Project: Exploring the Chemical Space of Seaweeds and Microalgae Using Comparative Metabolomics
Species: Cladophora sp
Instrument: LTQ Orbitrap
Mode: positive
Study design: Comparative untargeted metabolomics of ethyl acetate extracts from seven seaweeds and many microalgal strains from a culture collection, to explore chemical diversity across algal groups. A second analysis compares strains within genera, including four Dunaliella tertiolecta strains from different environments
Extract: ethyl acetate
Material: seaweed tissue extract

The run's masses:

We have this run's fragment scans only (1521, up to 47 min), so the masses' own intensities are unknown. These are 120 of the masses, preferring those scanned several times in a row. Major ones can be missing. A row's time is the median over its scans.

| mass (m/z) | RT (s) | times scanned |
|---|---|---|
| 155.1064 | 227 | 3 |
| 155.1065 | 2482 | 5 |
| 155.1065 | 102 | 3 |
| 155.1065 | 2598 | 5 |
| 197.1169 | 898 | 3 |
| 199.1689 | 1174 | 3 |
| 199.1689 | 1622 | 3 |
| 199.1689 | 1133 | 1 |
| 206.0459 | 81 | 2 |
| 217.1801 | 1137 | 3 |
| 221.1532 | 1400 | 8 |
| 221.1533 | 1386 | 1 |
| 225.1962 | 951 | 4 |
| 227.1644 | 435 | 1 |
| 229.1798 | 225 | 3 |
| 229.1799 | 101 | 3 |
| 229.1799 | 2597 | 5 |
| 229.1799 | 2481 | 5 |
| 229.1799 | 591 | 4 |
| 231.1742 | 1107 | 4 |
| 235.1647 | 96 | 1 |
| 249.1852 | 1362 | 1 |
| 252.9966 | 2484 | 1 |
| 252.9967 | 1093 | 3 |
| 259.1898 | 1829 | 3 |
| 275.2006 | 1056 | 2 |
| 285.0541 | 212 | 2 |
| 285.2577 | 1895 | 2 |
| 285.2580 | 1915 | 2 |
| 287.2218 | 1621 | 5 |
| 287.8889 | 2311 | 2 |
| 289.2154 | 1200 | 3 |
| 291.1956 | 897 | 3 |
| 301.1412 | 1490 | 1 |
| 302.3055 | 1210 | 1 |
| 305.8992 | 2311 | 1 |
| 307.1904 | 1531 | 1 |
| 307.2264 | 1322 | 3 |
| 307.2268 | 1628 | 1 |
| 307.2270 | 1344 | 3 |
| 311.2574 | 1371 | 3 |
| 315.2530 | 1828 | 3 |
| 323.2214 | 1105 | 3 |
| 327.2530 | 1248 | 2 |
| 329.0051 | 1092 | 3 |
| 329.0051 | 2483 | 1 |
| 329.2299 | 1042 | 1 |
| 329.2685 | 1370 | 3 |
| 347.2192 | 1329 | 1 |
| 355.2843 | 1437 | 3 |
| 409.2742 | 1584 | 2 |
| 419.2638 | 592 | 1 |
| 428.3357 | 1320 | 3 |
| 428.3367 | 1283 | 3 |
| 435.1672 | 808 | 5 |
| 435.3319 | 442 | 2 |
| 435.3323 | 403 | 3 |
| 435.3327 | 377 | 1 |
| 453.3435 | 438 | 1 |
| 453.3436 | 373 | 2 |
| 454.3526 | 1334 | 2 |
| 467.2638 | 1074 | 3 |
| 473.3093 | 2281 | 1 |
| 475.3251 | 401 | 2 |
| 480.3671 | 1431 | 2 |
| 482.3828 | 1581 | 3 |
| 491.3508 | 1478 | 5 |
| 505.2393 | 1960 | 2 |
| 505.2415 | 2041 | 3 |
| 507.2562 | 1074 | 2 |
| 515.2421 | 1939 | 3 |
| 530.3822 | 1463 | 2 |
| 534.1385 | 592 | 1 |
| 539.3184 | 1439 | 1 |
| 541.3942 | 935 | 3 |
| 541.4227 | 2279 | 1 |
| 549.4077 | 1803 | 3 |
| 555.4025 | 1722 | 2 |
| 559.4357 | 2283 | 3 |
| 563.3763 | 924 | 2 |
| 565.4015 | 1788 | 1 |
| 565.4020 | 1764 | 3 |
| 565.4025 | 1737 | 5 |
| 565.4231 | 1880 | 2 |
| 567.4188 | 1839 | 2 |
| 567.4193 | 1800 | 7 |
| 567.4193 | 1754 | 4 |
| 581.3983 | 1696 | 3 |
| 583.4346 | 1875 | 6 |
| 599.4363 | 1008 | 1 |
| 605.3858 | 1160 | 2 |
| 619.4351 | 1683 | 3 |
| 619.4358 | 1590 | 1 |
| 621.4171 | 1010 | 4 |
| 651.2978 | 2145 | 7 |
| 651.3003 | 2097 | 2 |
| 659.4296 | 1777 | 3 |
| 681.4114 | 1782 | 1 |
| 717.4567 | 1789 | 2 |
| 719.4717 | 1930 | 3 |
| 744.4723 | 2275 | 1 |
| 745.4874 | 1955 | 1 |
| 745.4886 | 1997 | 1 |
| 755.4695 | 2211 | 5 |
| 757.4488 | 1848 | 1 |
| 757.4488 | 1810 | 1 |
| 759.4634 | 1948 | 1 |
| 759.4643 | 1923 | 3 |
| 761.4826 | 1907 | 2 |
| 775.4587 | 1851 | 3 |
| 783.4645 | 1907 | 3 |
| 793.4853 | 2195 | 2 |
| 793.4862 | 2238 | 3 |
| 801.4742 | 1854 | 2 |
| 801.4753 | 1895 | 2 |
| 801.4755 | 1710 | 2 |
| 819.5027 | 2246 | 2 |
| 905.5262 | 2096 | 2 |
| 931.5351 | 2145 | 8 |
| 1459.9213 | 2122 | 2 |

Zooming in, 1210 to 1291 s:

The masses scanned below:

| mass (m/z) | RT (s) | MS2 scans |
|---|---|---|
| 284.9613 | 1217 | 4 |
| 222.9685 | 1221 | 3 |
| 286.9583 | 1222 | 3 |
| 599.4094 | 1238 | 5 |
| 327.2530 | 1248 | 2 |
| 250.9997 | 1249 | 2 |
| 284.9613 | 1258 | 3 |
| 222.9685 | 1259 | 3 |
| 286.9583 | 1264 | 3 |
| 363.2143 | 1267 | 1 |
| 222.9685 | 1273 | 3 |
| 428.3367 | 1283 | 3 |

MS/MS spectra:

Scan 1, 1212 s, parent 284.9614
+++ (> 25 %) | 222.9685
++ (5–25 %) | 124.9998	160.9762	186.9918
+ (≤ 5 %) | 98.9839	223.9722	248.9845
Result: C6H12Cl3O4P, seen as [M+H]+. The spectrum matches Tris(2-chloroethyl) phosphate, O=P(OCCCl)(OCCCl)OCCCl (MSI level 2). (Organic acids and derivatives / Organic phosphoric acids and derivatives)

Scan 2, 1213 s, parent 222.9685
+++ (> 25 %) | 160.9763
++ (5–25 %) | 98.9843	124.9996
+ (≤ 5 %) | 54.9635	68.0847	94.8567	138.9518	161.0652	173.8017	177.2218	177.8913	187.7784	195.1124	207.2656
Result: The ion is C4H10Cl2O4P+. May be an in-source fragment.

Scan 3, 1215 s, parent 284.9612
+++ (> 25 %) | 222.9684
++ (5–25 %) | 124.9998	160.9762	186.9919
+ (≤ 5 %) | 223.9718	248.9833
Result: Neutral formula C6H12Cl3O4P ([M+H]+); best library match Tris(2-chloroethyl) phosphate, SMILES O=P(OCCCl)(OCCCl)OCCCl. Isomers are not excluded. Compound class: Organic acids and derivatives / Organic phosphoric acids and derivatives.

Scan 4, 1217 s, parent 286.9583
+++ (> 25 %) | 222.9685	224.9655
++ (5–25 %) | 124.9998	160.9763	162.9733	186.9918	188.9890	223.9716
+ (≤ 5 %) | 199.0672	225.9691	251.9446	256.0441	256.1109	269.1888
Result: Ion formula probably C6H13Cl3O4P+. What was isolated is the M+2 isotope of that ion.

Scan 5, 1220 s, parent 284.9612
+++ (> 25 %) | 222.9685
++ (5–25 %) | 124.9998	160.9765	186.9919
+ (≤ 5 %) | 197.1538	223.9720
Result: [M+H]+, C6H12Cl3O4P, O=P(OCCCl)(OCCCl)OCCCl, Tris(2-chloroethyl) phosphate [level 2] Regioisomers cannot be ruled out by MS2. (Organic acids and derivatives > Organic phosphoric acids and derivatives)

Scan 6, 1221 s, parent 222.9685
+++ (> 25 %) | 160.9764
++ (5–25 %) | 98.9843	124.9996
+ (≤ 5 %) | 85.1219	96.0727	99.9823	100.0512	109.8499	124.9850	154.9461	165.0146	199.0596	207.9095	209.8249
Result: The ion is C4H10Cl2O4P+. May be an in-source fragment.

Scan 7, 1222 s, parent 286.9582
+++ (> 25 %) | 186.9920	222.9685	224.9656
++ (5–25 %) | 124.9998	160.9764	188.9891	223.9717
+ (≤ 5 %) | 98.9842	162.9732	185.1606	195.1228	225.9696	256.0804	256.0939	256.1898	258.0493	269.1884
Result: Ion formula probably C6H13Cl3O4P+. What was isolated is the M+2 isotope of that ion.

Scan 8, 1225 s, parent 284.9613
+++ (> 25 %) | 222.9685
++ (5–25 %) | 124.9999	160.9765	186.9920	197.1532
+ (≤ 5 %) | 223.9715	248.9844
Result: [M+H]+, C6H12Cl3O4P, O=P(OCCCl)(OCCCl)OCCCl, Tris(2-chloroethyl) phosphate [level 2] No standard was run, so an isomer is possible. Belongs to Organic acids and derivatives > Organic phosphoric acids and derivatives.

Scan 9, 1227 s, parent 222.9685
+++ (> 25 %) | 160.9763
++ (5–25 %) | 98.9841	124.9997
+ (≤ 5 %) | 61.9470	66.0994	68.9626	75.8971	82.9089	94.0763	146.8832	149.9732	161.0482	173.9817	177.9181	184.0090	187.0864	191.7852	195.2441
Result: The ion is C4H10Cl2O4P+. May be an in-source fragment.

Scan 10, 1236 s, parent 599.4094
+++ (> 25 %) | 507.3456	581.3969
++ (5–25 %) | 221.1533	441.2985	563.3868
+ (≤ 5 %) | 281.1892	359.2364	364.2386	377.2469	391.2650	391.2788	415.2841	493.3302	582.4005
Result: Ion formula probably C40H55O4+.

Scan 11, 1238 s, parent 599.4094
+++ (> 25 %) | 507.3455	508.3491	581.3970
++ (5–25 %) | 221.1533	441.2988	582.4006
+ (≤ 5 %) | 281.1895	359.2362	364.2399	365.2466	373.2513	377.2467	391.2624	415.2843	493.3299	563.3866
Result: Ion formula probably C40H55O4+.

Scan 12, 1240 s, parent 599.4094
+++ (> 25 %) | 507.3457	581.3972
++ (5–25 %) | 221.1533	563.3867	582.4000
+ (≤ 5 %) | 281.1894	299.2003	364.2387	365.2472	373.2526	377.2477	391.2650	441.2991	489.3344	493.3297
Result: Ion formula probably C40H55O4+.

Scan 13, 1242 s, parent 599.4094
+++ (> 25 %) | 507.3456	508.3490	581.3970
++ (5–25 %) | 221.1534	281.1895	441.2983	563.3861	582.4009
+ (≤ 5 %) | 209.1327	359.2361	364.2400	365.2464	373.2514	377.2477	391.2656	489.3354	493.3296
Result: Ion formula probably C40H55O4+.

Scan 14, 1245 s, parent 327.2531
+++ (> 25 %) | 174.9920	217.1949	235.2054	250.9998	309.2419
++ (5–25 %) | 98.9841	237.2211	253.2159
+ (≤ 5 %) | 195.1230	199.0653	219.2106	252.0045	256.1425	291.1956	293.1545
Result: Mass differences fit H2O to 309.2419. Ion formula probably C19H35O4+.

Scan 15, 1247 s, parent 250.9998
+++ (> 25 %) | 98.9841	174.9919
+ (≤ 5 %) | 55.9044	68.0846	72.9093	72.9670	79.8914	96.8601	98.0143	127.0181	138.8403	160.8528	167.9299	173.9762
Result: Likely inorganic or metal-containing ion.

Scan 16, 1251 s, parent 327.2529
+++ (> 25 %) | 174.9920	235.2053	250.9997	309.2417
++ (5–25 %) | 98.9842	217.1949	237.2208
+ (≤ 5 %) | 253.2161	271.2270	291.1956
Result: Mass differences fit H2O to 309.2417. Assigned product ions: 309.2417 C19H33O3+, 237.2208 C16H29O+, 235.2053 C16H27O+, 217.1949 C16H25+. Ion formula probably C19H35O4+. Some main peaks are unassigned, so the spectrum may be mixed.

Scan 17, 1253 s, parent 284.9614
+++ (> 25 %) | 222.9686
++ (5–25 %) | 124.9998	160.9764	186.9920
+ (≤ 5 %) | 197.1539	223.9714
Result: Tentatively Tris(2-chloroethyl) phosphate, O=P(OCCCl)(OCCCl)OCCCl (C6H12Cl3O4P, [M+H]+).
Ranked candidates for C6H12Cl3O4P [M+H]+: Tris(2-chloroethyl) phosphate, O=P(OCCCl)(OCCCl)OCCCl (58%); something else (42%)

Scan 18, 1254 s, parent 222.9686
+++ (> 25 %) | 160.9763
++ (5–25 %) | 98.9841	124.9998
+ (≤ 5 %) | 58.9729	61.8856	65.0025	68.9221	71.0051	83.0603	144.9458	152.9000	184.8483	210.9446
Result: Ion formula probably C4H10Cl2O4P+. Likely class: Organic phosphoric acids and derivatives. May be an in-source fragment.

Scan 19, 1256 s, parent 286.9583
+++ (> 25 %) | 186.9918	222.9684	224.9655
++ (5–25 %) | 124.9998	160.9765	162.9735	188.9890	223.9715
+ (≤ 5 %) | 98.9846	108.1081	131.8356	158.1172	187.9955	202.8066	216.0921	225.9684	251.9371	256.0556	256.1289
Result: The ion is C6H13Cl3O4P+. What was isolated is the M+2 isotope of that ion.

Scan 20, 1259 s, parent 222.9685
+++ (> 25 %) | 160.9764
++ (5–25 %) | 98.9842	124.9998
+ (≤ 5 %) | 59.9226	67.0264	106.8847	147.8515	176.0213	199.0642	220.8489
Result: Ion formula probably C4H10Cl2O4P+. Likely class: Organic phosphoric acids and derivatives. May be an in-source fragment.

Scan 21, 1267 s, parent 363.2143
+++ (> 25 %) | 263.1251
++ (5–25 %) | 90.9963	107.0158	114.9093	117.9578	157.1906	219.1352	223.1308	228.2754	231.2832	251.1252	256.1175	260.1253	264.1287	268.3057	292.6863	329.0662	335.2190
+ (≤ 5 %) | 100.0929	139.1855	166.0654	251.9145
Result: Ion formula probably C19H32NaO5+. Another ion of the same compound would help confirm this.

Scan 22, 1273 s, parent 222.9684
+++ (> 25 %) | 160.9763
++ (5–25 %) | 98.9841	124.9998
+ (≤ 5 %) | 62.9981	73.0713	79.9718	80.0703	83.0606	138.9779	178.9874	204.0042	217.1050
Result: Ion formula probably C4H10Cl2O4P+. Likely class: Organic phosphoric acids and derivatives. May be an in-source fragment.

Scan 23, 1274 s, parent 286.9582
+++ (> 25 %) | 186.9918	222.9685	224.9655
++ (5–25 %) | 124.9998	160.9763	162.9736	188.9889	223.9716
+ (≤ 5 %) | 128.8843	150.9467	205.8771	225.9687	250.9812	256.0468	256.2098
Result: Ion formula probably C6H13Cl3O4P+. What was isolated is the M+2 isotope of that ion.

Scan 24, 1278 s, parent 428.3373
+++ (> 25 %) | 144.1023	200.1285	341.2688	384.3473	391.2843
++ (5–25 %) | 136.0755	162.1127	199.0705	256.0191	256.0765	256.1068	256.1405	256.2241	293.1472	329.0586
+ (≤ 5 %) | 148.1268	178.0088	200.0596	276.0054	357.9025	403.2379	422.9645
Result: Mass differences fit CO2 to 384.3473. Tentative formulas, best first: C24H46NO5+ 0.87. Assuming C24H46NO5+: fragments: 341.2688 C20H37O4+, 144.1023 C7H14NO2+. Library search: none.

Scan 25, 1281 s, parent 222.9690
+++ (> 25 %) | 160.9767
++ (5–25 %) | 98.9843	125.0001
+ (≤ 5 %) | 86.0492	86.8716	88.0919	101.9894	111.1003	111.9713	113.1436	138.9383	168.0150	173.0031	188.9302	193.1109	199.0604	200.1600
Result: The ion is C4H10Cl2O4P+. May be an in-source fragment.

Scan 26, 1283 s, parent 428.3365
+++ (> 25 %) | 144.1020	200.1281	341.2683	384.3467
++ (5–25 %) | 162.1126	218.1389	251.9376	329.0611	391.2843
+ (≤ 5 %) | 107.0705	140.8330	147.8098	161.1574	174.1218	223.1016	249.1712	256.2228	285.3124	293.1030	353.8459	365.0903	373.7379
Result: Mass differences fit CO2 to 384.3467. Tentative formulas, best first: C24H46NO5+ 0.55. Assuming C24H46NO5+: fragments: 384.3467 C23H46NO3+, 341.2683 C20H37O4+. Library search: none.

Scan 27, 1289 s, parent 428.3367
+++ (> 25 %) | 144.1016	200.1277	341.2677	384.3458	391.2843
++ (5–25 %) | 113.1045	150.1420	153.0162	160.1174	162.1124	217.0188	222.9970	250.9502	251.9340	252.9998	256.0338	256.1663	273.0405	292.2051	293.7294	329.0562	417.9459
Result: Mass differences fit CO2 to 384.3458. Formula: undetermined. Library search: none.

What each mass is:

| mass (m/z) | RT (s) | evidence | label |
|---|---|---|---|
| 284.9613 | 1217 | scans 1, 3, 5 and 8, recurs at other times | putatively Tris(2-chloroethyl) phosphate, C6H12Cl3O4P [M+H]+, usually a lab contaminant (perhaps background, or a peak's tail) |
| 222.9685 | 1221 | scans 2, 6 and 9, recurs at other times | probably C4H10Cl2O4P+ (perhaps background, or a peak's tail) |
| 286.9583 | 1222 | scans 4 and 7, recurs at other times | perhaps an isotope peak of C6H13Cl3O4P+ (perhaps background, or a peak's tail) |
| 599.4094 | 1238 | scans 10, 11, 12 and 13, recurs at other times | tentatively C40H55O4+ (perhaps background, or a peak's tail) |
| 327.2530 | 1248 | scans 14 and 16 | tentatively C19H35O4+ |
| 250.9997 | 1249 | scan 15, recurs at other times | probably an inorganic or metal-containing ion (perhaps background, or a peak's tail) |
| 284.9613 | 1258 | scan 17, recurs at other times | tentatively Tris(2-chloroethyl) phosphate, C6H12Cl3O4P [M+H]+, usually a lab contaminant (perhaps background, or a peak's tail) |
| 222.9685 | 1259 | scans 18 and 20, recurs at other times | tentatively C4H10Cl2O4P+ (perhaps background, or a peak's tail) |
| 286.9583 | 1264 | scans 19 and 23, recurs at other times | perhaps an isotope peak of C6H13Cl3O4P+ (perhaps background, or a peak's tail) |
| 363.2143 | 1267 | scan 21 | tentatively C19H32NaO5+ |
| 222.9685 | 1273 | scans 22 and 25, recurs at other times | tentatively C4H10Cl2O4P+ (perhaps background, or a peak's tail) |
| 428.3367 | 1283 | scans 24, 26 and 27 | not assigned |